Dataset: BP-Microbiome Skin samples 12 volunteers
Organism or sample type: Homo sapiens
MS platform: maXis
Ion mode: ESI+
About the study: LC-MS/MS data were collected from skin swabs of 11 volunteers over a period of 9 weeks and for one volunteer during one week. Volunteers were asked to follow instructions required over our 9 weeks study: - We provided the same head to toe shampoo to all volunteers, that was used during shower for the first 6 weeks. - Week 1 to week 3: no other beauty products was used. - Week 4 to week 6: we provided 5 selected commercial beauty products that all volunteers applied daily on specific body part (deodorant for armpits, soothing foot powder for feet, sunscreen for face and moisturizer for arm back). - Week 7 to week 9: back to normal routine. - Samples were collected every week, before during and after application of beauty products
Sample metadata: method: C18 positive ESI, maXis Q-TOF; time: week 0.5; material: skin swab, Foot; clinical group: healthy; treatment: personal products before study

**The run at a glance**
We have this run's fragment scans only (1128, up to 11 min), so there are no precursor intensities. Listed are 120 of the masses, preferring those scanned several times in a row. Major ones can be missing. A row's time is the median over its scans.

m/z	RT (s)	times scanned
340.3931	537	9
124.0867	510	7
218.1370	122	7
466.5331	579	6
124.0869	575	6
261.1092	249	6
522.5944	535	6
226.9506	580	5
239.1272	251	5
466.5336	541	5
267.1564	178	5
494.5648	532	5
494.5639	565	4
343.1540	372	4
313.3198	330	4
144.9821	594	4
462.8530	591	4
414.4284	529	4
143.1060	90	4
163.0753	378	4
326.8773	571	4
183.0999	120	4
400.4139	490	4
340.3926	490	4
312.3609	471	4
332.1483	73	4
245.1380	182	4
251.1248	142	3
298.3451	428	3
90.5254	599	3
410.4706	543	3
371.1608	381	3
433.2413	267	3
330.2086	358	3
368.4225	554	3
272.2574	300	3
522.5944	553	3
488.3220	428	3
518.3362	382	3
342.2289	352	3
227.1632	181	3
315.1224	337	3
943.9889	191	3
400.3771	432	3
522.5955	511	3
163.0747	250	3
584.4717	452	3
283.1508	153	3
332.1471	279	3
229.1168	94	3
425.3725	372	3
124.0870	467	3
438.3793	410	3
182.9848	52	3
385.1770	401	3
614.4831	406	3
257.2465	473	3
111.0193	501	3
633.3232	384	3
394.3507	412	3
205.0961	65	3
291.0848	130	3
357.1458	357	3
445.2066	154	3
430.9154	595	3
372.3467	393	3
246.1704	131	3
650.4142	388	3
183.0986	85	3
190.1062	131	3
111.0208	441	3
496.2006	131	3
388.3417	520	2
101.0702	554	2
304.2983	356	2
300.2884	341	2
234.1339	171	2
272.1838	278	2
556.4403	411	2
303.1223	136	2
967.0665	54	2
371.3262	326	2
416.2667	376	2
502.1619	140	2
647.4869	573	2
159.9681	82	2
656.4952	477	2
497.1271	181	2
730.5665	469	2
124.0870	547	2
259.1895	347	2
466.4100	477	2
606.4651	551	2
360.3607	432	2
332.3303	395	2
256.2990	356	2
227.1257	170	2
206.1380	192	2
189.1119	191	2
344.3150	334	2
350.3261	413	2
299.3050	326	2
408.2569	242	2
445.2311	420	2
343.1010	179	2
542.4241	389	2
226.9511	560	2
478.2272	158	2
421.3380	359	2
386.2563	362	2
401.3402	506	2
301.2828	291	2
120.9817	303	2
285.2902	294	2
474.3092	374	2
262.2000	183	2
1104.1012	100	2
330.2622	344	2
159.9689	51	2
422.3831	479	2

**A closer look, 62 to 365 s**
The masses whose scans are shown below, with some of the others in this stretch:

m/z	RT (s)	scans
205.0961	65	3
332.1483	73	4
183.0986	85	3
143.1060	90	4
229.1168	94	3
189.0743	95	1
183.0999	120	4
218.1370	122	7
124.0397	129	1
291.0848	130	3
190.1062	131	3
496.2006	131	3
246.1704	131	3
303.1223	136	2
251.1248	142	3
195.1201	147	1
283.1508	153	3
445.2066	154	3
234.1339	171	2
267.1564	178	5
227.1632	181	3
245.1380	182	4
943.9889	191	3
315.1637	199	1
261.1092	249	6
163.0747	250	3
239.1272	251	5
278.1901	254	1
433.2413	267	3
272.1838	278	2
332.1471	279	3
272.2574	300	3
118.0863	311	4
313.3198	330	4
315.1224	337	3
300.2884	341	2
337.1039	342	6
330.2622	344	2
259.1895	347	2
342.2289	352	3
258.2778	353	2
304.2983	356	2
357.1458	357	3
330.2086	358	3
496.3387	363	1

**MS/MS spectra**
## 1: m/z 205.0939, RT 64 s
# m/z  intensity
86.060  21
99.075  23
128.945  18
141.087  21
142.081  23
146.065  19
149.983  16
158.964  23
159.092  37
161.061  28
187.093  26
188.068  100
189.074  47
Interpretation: Mass differences fit NH3 to 188.068. Fragments with one fitting formula: 86.060 C4H8NO+.

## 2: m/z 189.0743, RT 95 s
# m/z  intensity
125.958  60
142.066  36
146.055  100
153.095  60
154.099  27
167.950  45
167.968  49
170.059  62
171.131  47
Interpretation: Ion formula probably C11H10NO2+. The selected precursor is its M+1 isotope peak.

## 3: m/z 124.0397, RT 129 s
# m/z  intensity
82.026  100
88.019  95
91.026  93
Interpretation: Ion formula probably C6H6NO2+.

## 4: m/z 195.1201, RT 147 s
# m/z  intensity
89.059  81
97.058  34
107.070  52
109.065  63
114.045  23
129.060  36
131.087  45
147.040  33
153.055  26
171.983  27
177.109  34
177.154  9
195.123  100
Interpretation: Mass differences fit H2O to 177.109. Fragments with one fitting formula: 89.059 C4H9O2+.

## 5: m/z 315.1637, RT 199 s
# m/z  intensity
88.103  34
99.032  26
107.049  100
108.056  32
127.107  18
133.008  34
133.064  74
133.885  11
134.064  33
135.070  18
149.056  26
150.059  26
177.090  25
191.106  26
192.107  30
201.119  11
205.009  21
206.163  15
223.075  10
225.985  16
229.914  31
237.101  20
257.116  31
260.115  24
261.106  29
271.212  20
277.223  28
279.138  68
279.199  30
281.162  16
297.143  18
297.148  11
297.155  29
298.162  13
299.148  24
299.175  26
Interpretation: Ion formula probably C12H27O9+. May be an in-source fragment. Much of the strong signal is not assigned to this ion.

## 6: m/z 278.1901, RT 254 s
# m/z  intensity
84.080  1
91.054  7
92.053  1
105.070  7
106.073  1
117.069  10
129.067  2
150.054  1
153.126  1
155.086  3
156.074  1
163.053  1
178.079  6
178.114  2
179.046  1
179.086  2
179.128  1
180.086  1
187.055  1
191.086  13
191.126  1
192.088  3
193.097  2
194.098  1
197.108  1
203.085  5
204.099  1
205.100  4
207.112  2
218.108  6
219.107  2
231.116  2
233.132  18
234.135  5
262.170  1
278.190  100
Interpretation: Ion formula C20H24N+; adduct and structure open. Class: Dibenzocycloheptenes.
Peaks: m/z 84.080 C5H10N+ loss of C15H14; m/z 91.054 C7H7+ loss of C13H17N; m/z 105.070 C8H9+ loss of C12H15N; m/z 117.069 C9H9+ loss of C11H15N; m/z 155.086 C12H11+ loss of C8H13N; m/z 163.053 C13H7+ loss of C7H17N; m/z 179.086 C14H11+ loss of C6H13N; m/z 191.086 C15H11+ loss of C5H13N; m/z 205.100 C16H13+ loss of C4H11N; m/z 233.132 C18H17+ loss of C2H7N; m/z 278.190 precursor

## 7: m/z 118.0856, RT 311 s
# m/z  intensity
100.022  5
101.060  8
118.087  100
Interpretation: Ion formula C5H12NO2+; adduct and structure open.
Peaks: m/z 101.060 C5H9O2+ loss of NH3; m/z 118.087 precursor

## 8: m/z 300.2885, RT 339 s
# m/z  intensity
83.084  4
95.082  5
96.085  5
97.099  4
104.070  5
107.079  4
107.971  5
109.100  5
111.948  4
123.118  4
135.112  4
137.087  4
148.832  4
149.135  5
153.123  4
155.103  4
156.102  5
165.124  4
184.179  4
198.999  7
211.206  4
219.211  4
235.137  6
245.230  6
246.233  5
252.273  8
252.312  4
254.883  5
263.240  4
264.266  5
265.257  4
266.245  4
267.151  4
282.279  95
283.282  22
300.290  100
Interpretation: Ion formula C18H38NO2+; adduct and structure open.
Peaks: m/z 104.070 C4H10NO2+ loss of C14H28; m/z 109.100 C8H13+; m/z 123.118 C9H15+; m/z 219.211 C16H27+; m/z 264.266 C18H34N+ loss of 2 H2O; m/z 282.279 C18H36NO+ loss of H2O; m/z 300.290 precursor

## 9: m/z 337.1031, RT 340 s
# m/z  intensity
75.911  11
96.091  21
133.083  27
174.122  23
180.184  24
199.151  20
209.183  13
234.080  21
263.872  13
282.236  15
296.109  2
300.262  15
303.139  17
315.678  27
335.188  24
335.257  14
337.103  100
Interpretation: Ion formula probably C18H18NaO5+. This ion alone may not settle the call. Much of the strong signal is not assigned to this ion.

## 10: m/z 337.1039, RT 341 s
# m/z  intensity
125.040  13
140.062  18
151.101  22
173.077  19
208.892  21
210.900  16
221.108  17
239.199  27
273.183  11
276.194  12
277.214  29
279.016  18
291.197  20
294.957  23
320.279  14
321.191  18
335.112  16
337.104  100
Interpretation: Ion formula probably C18H18NaO5+. This ion alone may not settle the call. Much of the strong signal is not assigned to this ion.

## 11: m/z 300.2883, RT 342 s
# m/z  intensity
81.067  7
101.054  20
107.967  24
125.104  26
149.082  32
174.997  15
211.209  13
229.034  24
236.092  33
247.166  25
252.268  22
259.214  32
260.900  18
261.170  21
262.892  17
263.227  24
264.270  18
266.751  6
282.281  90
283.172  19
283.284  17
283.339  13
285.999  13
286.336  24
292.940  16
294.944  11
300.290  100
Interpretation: Ion formula probably C18H38NO2+. Much of the strong signal is not assigned to this ion.

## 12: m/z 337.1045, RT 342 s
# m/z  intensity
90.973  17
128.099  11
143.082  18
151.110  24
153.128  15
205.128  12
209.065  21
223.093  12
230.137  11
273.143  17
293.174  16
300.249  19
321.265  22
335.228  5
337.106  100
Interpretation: Ion formula probably C18H18NaO5+. This ion alone may not settle the call.

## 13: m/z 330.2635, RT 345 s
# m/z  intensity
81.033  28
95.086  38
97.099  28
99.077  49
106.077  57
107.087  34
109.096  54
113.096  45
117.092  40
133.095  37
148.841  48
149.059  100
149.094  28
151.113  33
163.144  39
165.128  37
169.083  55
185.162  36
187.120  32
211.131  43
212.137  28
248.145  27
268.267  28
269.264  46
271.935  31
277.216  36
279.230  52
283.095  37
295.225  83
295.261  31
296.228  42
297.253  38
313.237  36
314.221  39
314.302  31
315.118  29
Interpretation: Ion formula probably C18H36NO4+. Much of the strong signal is not assigned to this ion.

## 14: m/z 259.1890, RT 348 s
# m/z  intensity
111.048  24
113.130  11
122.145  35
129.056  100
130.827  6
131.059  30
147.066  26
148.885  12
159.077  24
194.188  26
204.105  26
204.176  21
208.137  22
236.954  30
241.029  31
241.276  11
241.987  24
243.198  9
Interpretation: Ion formula C14H27O4+; adduct and structure open. A better scan would help confirm this. Much of the strong signal is not assigned to this ion.

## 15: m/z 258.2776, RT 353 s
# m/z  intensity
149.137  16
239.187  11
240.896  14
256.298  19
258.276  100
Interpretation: Ion formula probably C16H36NO+. A better scan would help confirm this.

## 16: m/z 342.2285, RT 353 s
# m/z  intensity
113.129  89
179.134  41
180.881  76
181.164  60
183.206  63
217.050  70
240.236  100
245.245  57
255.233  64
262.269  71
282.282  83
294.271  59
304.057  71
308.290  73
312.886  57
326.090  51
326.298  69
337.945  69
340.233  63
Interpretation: Ion formula probably C18H32NO5+. This spectrum alone may not be enough to confirm it. Much of the strong signal is not assigned to this ion.

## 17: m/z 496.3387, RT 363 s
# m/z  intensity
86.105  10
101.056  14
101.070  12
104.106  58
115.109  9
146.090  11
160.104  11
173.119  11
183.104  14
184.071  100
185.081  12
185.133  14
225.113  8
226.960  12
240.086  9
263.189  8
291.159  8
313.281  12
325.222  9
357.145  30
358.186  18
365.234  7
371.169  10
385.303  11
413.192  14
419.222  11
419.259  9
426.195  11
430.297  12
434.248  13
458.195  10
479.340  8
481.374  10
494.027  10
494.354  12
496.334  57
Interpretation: [M+H]+ of LPC 16:0, C24H50NO7P (rule-based lipid annotation).
Peaks: m/z 104.106 C5H14NO+; m/z 184.071 C5H15NO4P+; m/z 185.081 C9H13O4+; m/z 185.133 C14H17+; m/z 225.113 C12H17O4+; m/z 419.259 C21H40O6P+; m/z 496.334 precursor

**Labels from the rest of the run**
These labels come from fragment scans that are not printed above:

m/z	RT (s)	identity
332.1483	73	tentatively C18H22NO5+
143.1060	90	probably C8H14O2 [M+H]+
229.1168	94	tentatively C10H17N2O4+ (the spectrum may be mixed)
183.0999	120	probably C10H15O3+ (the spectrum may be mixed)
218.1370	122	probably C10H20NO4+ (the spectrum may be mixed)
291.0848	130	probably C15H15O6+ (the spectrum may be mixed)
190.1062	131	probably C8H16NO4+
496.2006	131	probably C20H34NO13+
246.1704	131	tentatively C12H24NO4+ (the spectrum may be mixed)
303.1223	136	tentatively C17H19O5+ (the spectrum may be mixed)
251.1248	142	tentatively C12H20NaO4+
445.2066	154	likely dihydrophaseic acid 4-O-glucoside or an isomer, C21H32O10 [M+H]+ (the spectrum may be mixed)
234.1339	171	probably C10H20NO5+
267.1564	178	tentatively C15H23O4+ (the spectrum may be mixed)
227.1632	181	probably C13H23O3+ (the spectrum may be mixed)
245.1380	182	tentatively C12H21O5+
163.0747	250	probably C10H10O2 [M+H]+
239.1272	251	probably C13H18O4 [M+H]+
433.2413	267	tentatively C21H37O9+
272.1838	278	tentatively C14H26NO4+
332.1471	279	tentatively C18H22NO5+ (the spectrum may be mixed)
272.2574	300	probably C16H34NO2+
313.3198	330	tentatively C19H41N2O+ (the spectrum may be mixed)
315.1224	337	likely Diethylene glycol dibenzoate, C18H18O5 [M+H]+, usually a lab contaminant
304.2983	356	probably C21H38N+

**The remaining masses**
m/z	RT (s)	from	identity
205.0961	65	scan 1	not assigned
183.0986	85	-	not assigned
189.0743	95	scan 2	perhaps an isotope peak of C11H10NO2+
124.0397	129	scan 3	tentatively C6H6NO2+
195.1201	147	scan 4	not assigned
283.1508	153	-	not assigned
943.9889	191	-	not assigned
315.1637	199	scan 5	tentatively C12H27O9+ (the spectrum may be mixed)
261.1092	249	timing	probably [M+Na]+ of the molecule that gives 239.1272 (C13H18O4)
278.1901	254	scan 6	C20H24N+
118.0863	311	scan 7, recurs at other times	C5H12NO2+ (perhaps background, or a peak's tail)
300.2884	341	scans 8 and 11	C18H38NO2+
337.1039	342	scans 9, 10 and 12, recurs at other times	tentatively C18H18NaO5+ (the spectrum may be mixed) (perhaps background, or a peak's tail)
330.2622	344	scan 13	tentatively C18H36NO4+ (the spectrum may be mixed)
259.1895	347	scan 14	probably C14H27O4+ (the spectrum may be mixed)
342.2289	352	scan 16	tentatively C18H32NO5+ (the spectrum may be mixed), in a PEG-type series, so probably a contaminant
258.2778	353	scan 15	tentatively C16H36NO+
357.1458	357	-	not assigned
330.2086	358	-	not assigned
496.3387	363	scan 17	LPC 16:0, C24H50NO7P [M+H]+

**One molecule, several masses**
- At 251 s, 2 masses probably come from one molecule, C13H18O4: 239.1272 [M+H]+ and 261.1092 [M+Na]+.